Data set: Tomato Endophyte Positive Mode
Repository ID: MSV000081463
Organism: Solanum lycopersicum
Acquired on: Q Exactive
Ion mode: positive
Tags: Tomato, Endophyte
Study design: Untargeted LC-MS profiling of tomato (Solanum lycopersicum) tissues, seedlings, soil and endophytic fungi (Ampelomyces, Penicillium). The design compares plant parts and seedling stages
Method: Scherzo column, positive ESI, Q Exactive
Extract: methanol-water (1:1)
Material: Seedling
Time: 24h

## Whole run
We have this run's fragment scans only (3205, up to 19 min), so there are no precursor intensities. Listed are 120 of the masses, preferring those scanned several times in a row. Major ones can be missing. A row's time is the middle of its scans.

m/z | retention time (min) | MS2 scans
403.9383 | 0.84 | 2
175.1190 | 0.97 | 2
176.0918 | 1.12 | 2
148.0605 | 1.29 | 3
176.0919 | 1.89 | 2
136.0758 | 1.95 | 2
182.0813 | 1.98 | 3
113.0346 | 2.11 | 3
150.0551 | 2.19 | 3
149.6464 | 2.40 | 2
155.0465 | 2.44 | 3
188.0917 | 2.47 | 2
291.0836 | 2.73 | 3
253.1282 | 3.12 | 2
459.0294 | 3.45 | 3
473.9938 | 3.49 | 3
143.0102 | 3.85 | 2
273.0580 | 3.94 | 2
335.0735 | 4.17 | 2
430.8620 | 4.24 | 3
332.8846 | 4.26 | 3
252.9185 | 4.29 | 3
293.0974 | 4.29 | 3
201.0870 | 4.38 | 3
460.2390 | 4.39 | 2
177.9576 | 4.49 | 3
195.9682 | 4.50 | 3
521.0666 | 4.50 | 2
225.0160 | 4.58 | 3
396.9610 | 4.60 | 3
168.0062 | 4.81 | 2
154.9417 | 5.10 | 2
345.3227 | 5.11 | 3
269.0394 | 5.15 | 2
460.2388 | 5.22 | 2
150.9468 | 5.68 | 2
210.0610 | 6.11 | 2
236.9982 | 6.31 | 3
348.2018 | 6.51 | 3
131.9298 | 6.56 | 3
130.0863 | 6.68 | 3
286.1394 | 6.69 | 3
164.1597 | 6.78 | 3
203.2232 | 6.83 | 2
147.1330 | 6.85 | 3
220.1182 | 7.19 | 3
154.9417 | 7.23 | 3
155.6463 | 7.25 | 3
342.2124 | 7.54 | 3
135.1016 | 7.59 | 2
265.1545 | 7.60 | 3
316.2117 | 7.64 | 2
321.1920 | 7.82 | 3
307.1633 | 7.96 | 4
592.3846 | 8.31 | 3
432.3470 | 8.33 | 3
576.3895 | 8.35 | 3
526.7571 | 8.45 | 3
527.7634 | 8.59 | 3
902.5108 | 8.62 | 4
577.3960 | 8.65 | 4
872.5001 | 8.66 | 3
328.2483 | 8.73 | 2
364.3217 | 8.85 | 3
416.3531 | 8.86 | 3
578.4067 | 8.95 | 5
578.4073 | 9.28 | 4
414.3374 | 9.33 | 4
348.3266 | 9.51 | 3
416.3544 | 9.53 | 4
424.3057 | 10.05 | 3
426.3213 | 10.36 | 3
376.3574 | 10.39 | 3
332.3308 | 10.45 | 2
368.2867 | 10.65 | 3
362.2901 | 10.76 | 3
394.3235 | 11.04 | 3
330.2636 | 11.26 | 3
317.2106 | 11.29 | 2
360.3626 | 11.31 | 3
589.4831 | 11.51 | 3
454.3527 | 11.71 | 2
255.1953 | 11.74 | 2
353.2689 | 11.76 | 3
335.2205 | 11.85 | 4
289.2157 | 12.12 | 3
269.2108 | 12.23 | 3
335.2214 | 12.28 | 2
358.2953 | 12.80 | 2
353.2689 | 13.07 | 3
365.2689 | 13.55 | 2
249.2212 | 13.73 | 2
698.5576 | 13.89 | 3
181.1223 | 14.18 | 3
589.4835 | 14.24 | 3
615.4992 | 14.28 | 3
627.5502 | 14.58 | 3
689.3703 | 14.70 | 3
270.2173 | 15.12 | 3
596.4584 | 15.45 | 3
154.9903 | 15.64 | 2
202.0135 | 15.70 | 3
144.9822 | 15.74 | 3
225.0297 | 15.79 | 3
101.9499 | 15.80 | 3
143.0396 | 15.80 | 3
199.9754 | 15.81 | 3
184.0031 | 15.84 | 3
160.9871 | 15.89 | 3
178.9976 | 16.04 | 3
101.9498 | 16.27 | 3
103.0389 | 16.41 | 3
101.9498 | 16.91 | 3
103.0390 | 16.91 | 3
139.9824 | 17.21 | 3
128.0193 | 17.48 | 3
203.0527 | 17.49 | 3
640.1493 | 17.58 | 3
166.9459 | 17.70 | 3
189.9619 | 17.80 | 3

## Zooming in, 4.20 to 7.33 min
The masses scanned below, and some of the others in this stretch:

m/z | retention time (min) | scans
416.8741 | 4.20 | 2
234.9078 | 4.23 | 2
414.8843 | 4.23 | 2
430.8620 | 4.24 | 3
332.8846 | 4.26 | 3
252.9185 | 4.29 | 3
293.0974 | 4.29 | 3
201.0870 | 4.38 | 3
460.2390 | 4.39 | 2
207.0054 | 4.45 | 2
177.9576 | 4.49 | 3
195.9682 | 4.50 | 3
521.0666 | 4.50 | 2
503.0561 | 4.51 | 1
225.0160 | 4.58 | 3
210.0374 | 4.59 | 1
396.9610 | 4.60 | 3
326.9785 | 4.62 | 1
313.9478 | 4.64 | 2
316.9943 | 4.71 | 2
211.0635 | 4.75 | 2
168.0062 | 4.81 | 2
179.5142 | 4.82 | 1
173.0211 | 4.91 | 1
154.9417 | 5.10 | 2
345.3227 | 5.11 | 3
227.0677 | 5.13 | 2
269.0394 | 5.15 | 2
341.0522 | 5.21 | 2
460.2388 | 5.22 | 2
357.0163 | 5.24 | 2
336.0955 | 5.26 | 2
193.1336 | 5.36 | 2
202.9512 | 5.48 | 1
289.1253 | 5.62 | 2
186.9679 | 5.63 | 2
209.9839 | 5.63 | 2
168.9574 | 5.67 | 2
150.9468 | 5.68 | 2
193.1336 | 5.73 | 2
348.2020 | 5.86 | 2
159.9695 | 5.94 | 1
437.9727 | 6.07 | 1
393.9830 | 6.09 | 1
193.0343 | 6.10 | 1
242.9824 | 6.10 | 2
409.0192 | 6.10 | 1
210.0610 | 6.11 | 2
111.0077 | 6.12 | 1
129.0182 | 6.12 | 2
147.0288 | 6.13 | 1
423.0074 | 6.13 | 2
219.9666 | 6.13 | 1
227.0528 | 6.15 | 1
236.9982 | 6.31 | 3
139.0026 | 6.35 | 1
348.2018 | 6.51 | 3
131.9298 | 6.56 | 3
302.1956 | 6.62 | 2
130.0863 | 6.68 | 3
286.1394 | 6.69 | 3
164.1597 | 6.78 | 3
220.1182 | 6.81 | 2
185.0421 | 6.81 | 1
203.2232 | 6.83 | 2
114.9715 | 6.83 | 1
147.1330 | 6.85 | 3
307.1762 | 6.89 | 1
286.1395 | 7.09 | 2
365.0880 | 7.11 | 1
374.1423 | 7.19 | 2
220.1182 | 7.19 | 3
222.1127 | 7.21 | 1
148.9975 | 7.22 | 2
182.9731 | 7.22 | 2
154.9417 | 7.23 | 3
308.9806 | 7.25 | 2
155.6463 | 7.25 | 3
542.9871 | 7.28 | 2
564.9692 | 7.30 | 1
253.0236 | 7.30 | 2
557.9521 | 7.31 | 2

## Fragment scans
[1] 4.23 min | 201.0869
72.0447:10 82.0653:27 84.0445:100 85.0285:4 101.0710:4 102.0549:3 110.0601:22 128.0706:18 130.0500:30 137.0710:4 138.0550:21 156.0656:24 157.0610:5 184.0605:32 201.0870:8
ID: The ion is C8H13N2O4+. (p = 0.99). Likely class: Carboxylic acids and derivatives.
Peak formulas, by exact mass:
m/z 72.0447 C3H6NO+
m/z 82.0653 C5H8N+
m/z 84.0445 C4H6NO+
m/z 85.0285 C4H5O2+
m/z 110.0601 C6H8NO+ (C2H5NO3 lost)
m/z 128.0706 C6H10NO2+ (C2H3NO2 lost)
m/z 130.0500 C5H8NO3+ (C3H5NO lost)
m/z 138.0550 C7H8NO2+ (CH5NO2 lost)
m/z 156.0656 C7H10NO3+ (CH3NO lost)
m/z 157.0610 C6H9N2O3+ (C2H4O lost)
m/z 184.0605 C8H10NO4+ (NH3 lost)
m/z 201.0870 precursor

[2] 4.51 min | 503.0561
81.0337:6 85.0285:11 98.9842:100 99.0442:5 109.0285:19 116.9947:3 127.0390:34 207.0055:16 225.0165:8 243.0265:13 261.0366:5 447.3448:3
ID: Tentatively O=P(O)(O)OCC1OC(OC2C(COP(=O)(O)O)OC(O)C(O)C2O)C(O)C(O)C1O or a related isomer (C12H24O17P2, [M+H]+). (p = 0.51). Likely class: Organooxygen compounds.
Structure candidates for C12H24O17P2 [M+H]+, most likely first:
O=P(O)(O)OCC1OC(OC2C(COP(=O)(O)O)OC(O)C(O)C2O)C(O)C(O)C1O: 0.18
O=P(O)(O)OCC1OC(OC2OC(COP(=O)(O)O)C(O)C(O)C2O)C(O)C(O)C1O: 0.10
O=P(O)(O)OCC1OC(OP(=O)(O)OCC2OC(O)C(O)C(O)C2O)C(O)C(O)C1O: 0.09
O=C(COP(=O)(O)OCC(=O)C(O)C(O)C(O)COP(=O)(O)O)C(O)C(O)C(O)CO: 0.09
O=P(O)(O)OC1C(O)C(O)C(O)C(O)C1OC1C(O)C(O)C(O)C(O)C1OP(=O)(O)O: 0.05
not listed: 0.49
Peak formulas, by exact mass:
m/z 81.0337 C5H5O+
m/z 85.0285 C4H5O2+
m/z 98.9842 H4O4P+
m/z 99.0442 C5H7O2+
m/z 109.0285 C6H5O2+
m/z 127.0390 C6H7O3+
m/z 207.0055 C6H8O6P+
m/z 225.0165 C6H10O7P+
m/z 243.0265 C6H12O8P+
m/z 261.0366 C6H14O9P+

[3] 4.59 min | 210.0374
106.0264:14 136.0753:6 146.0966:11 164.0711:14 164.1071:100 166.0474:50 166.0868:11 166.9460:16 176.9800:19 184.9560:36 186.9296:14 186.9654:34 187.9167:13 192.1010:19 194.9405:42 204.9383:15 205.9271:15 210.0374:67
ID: C7H9NNaO5+; most likely C7H9NO5 as [M+Na]+. No structure assigned. Much of the strong signal is not assigned to this ion.

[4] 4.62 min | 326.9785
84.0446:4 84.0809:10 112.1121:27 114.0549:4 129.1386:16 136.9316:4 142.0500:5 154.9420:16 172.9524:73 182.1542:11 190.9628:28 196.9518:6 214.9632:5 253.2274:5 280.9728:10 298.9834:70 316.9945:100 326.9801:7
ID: Likely inorganic or metal-containing ion. (p = 0.80)

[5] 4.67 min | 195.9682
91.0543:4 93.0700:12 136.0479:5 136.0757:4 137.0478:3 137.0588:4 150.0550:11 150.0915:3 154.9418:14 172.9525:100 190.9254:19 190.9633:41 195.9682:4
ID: Likely inorganic or metal-containing ion. This scan alone may not settle the call. (p = 0.78)

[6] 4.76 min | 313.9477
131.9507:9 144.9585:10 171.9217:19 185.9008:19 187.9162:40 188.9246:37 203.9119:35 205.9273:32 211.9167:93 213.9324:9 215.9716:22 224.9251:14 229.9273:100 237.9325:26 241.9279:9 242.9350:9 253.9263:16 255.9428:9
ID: Likely inorganic or metal-containing ion. (p = 0.80)

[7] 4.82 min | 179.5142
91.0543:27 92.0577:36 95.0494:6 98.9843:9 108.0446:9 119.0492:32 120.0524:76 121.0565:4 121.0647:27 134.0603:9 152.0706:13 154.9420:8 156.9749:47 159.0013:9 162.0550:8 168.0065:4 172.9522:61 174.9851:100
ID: Unassigned.

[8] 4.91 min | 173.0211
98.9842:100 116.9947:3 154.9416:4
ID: [M+H]+ of C3H9O6P; best candidate, uncertain: Glycerol 3-phosphate, O=P(O)(O)OCC(O)CO. (p = 0.52).
Structure candidates for C3H9O6P [M+H]+, most likely first:
Glycerol 3-phosphate, O=P(O)(O)OCC(O)CO: 0.52
Glycerol 2-phosphate, O=P(O)(O)OC(CO)CO: 0.13
not listed: 0.35
Peak formulas, by exact mass:
m/z 98.9842 H4O4P+ (C3H6O2 lost)

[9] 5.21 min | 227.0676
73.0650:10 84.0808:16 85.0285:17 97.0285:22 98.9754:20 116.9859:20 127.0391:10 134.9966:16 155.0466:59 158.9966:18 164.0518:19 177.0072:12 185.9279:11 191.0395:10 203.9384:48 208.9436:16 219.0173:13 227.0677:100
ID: Fragments with one fitting formula: 127.0391 C6H7O3+, 97.0285 C5H5O2+, 85.0285 C4H5O2+, 84.0808 C5H10N+, 73.0650 C4H9O+.

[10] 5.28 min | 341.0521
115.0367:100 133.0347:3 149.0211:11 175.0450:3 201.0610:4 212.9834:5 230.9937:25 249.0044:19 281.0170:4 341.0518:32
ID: [M+Na]+ of C9H18O10S; probably O=S(=O)(O)CC1OC(OCC(O)CO)C(O)C(O)C1O or a near isomer. (p = 0.71). Likely class: Glycerolipids.
Peak formulas, by exact mass:
m/z 115.0367 C3H8NaO3+
m/z 249.0044 C6H10NaO7S+ (C3H8O3 lost)
m/z 341.0518 precursor

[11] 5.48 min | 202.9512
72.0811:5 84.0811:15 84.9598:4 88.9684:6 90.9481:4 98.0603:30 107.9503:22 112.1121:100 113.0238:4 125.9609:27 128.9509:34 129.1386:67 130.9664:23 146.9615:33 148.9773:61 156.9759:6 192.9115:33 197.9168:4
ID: Probably not a sample metabolite as such: iron adduct ion, FeC4H5NO5+. (p = 0.90)

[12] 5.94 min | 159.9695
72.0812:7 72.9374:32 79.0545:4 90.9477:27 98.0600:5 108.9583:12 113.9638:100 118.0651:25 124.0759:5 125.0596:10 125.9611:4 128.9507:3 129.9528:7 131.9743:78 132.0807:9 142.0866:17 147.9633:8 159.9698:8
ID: Likely inorganic or metal-containing ion. (p = 0.80)

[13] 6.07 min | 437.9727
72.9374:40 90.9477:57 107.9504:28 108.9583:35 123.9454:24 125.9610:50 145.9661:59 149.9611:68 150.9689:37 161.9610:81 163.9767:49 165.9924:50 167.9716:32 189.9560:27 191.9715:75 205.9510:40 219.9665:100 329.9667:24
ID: Likely inorganic or metal-containing ion. (p = 0.80)

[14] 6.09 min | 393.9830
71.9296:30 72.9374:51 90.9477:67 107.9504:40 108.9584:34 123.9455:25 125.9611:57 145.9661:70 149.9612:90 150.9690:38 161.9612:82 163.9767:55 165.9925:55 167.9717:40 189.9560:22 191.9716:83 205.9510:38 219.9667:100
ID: Likely inorganic or metal-containing ion. (p = 0.80)

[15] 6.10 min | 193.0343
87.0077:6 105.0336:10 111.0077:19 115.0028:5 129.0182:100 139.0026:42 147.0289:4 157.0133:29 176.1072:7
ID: Level 2: Citric acid | C6H8O7 | [M+H]+ | O=C(O)CC(O)(CC(=O)O)C(=O)O. Belongs to Carboxylic acids and derivatives.
Peak formulas, by exact mass:
m/z 87.0077 C3H3O3+
m/z 111.0077 C5H3O3+
m/z 115.0028 C4H3O4+ (C2H6O3 lost)
m/z 129.0182 C5H5O4+ (CH2O2 + H2O lost)
m/z 147.0289 C5H7O5+ (CH2O2 lost)
m/z 157.0133 C6H5O5+ (2 H2O lost)

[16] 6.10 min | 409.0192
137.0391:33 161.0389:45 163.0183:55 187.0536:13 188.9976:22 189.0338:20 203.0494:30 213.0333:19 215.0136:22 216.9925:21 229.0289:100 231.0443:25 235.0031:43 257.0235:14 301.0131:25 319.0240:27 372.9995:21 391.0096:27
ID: Likely metal adduct ion. (p = 0.76)

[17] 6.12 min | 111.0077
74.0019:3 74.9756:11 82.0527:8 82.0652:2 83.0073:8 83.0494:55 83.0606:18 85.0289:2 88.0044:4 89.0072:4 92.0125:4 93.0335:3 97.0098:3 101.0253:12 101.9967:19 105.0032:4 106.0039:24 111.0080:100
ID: The ion is C5H3O3+. Possibly formed in the source.

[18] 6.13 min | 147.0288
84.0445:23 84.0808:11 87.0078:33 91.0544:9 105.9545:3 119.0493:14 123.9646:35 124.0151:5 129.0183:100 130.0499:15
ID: Mass differences fit H2O to 129.0183, C2H4O2 to 87.0078. Fragments with one fitting formula: 87.0078 C3H3O3+, 84.0445 C4H6NO+.

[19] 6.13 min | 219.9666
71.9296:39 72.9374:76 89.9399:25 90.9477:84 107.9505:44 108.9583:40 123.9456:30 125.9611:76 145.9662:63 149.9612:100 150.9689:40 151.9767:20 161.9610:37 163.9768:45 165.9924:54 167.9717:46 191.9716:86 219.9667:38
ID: Likely inorganic or metal-containing ion. (p = 0.80)

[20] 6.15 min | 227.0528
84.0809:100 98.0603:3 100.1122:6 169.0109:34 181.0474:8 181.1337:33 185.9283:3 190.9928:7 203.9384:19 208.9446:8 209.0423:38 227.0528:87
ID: Mass differences fit H2O to 209.0423. Tentative formulas, best first: C6H15N2O3S2+, score 0.25.

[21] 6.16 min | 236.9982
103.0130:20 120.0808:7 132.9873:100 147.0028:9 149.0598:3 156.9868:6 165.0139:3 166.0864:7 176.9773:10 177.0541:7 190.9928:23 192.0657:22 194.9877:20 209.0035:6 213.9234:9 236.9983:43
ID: Mass differences fit C2H2O to 194.9877, CH2O2 to 190.9928, C2H4O2 to 176.9773. Tentative formulas, best first: C8H10ClO4S+, score 0.12.

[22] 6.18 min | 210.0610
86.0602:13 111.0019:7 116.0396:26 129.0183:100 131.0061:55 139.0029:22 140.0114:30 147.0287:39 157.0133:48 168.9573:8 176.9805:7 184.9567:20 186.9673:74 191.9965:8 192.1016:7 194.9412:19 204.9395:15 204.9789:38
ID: Appears at about the same time as scan 15, and together they fit one molecule, C6H8O7, as [M+H]+ there and [M+NH4]+ here. [M+NH4]+ of C6H8O7; best candidate, uncertain: Citric acid, O=C(O)CC(O)(CC(=O)O)C(=O)O. (p = 0.56).
Structure candidates for C6H8O7 [M+NH4]+, most likely first:
Citric acid, O=C(O)CC(O)(CC(=O)O)C(=O)O: 0.56
not listed: 0.44
Peak formulas, by exact mass:
m/z 129.0183 C5H5O4+
m/z 140.0114 C6H4O4+•
m/z 147.0287 C5H7O5+ (CH5NO2 lost)
m/z 157.0133 C6H5O5+ (2 H2O + NH3 lost)

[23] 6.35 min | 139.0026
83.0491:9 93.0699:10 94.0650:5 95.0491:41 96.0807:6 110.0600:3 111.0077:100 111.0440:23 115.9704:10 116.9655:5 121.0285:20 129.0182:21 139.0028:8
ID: The ion is C6H3O4+.

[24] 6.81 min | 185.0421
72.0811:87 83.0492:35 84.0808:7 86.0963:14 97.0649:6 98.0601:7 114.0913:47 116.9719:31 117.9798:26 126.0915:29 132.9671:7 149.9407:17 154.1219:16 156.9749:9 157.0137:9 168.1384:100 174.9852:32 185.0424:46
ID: Fragments with one fitting formula: 83.0492 C5H7O+.

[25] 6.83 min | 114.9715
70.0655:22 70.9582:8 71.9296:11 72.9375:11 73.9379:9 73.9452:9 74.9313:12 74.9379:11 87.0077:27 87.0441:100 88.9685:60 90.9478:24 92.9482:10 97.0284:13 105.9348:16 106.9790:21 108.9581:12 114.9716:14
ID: Likely inorganic or metal-containing ion. (p = 0.80)

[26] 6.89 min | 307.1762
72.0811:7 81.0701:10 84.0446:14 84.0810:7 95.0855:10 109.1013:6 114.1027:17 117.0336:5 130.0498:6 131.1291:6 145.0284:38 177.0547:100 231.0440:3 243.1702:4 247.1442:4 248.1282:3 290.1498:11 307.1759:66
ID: Likely Feruloyl agmatine, COc1cc(C=CC(=O)NCCCCNC(=N)N)ccc1O (C15H22N4O3, [M+H]+). (p = 0.76). Likely class: Cinnamic acids and derivatives.
Structure candidates for C15H22N4O3 [M+H]+, most likely first:
Feruloyl agmatine, COc1cc(C=CC(=O)NCCCCNC(=N)N)ccc1O: 0.76
not listed: 0.24
Peak formulas, by exact mass:
m/z 72.0811 C4H10N+
m/z 81.0701 C6H9+
m/z 84.0446 C4H6NO+
m/z 84.0810 C5H10N+
m/z 95.0855 C7H11+
m/z 109.1013 C8H13+
m/z 114.1027 C5H12N3+ (*CCCCNC(=N)N)
m/z 117.0336 C8H5O+
m/z 130.0498 C5H8NO3+
m/z 131.1291 C5H15N4+ (*NCCCCNC(=N)N)
m/z 145.0284 C9H5O2+
m/z 177.0547 C10H9O3+ feruloyl acylium
m/z 290.1498 C15H20N3O3+ (NH3 lost)
m/z 307.1759 precursor

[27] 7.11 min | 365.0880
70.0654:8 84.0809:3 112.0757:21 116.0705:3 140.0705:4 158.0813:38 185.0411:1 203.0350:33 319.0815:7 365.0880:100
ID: Mass differences fit C6H10O5 to 203.0350. Fragments with one fitting formula: 158.0813 C7H12NO3+, 116.0705 C5H10NO2+, 112.0757 C6H10NO+, 84.0809 C5H10N+, 70.0654 C4H8N+. Tentative formulas, best first: C18H13N4O5+, score 0.70.

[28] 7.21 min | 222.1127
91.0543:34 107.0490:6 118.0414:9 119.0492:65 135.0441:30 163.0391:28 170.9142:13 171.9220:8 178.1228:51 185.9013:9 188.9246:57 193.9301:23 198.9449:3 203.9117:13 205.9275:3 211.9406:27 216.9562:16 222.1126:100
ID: C12H16NO3+; most likely C12H15NO3 as [M+H]+. No structure assigned. This scan alone may not settle the call. (p = 0.71).
Peak formulas, by exact mass:
m/z 91.0543 C7H7+
m/z 107.0490 C7H7O+
m/z 118.0414 C8H6O+•
m/z 119.0492 C8H7O+
m/z 135.0441 C8H7O2+ (C4H9NO lost)
m/z 163.0391 C9H7O3+ (C3H9N lost)
m/z 178.1228 C11H16NO+ (CO2 lost)
m/z 222.1126 precursor

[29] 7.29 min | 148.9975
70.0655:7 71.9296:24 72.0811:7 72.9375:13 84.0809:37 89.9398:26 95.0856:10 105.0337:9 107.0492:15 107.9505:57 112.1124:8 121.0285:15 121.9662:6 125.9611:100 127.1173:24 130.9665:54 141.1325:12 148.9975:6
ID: Likely inorganic or metal-containing ion. (p = 0.80)

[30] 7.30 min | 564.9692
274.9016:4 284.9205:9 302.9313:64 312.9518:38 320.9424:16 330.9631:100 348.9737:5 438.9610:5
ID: Likely inorganic or metal-containing ion. (p = 0.80)

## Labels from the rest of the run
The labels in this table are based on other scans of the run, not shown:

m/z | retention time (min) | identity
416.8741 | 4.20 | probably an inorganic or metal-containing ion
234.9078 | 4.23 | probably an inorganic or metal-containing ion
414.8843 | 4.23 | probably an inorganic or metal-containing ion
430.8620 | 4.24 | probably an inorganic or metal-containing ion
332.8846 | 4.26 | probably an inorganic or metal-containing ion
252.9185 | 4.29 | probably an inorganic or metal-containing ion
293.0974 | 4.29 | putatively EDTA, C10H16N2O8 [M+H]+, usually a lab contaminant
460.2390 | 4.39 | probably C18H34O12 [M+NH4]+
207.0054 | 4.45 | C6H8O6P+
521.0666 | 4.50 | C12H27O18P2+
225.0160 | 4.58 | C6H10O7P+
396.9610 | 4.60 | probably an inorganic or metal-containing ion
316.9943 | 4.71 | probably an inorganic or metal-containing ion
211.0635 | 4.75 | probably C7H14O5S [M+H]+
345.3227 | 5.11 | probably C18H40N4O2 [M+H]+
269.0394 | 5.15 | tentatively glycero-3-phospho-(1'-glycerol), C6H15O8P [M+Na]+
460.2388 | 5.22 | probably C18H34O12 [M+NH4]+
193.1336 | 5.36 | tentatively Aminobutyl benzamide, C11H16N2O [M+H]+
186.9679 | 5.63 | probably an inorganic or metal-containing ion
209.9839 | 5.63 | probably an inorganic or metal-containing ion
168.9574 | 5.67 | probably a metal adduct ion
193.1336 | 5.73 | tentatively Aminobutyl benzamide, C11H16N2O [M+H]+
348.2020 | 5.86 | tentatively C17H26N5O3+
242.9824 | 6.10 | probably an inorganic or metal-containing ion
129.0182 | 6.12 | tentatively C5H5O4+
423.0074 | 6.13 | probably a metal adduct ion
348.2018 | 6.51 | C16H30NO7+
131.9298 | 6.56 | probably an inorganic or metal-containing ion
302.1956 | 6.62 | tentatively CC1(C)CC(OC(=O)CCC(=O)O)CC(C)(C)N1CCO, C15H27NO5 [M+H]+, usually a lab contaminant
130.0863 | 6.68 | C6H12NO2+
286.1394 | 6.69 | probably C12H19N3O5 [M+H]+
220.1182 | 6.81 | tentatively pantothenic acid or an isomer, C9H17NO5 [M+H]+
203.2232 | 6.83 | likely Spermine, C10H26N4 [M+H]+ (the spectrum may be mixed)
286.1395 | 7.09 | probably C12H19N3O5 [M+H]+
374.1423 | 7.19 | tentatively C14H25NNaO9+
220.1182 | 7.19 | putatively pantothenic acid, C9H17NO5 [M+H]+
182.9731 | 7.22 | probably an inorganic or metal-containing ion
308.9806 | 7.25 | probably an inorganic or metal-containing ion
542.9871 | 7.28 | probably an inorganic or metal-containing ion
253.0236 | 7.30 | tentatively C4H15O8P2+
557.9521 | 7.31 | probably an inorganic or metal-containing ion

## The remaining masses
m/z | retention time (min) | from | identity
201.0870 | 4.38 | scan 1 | C8H13N2O4+
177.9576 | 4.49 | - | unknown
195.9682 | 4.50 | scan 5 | probably an inorganic or metal-containing ion
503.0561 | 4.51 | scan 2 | tentatively O=P(O)(O)OCC1OC(OC2C(COP(=O)(O)O)OC(O)C(O)C2O)C(O)C(O)C1O or an isomer, C12H24O17P2 [M+H]+
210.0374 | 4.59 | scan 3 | probably C7H9NO5 [M+Na]+ (the spectrum may be mixed)
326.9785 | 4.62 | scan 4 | probably an inorganic or metal-containing ion
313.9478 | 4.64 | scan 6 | probably an inorganic or metal-containing ion
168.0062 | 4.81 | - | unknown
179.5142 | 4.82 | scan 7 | unknown
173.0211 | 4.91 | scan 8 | tentatively Glycerol 3-phosphate, C3H9O6P [M+H]+
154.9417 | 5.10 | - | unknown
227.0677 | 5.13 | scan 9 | unknown
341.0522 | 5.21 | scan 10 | likely O=S(=O)(O)CC1OC(OCC(O)CO)C(O)C(O)C1O or an isomer, C9H18O10S [M+Na]+
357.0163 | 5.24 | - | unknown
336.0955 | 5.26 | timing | probably [M+NH4]+ of the molecule that gives 341.0522 (likely O=S(=O)(O)CC1OC(OCC(O)CO)C(O)C(O)C1O or an isomer)
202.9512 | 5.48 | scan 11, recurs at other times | probably an iron adduct ion (perhaps background, or a peak's tail)
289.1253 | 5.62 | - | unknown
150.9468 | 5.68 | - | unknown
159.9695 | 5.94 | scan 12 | probably an inorganic or metal-containing ion
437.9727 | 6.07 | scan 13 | probably an inorganic or metal-containing ion
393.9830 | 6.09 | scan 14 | probably an inorganic or metal-containing ion
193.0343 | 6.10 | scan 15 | putatively Citric acid, C6H8O7 [M+H]+
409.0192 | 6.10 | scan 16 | probably a metal adduct ion
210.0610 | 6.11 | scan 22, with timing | probably [M+NH4]+ of the molecule that gives 193.0343 (putatively Citric acid)
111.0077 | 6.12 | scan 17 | probably C5H3O3+
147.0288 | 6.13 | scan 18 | unknown
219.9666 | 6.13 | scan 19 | probably an inorganic or metal-containing ion
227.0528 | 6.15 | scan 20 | unknown
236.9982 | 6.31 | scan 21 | unknown
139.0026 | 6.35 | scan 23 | probably C6H3O4+
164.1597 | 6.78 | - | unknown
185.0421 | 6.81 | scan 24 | unknown
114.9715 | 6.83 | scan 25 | probably an inorganic or metal-containing ion
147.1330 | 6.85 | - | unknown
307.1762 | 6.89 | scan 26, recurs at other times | likely Feruloyl agmatine, C15H22N4O3 [M+H]+ (perhaps background, or a peak's tail)
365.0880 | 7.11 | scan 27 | unknown
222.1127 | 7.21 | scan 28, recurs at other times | probably C12H15NO3 [M+H]+ (perhaps background, or a peak's tail)
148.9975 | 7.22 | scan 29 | probably an inorganic or metal-containing ion
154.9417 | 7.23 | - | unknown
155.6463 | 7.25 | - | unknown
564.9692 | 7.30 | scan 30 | probably an inorganic or metal-containing ion

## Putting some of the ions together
- At 5.21 min, 2 masses probably come from one molecule, likely O=S(=O)(O)CC1OC(OCC(O)CO)C(O)C(O)C1O or an isomer (C9H18O10S): 341.0522 [M+Na]+ and 336.0955 [M+NH4]+.
- At 6.10 min, 2 masses probably come from one molecule, putatively Citric acid (C6H8O7): 193.0343 [M+H]+ and 210.0610 [M+NH4]+.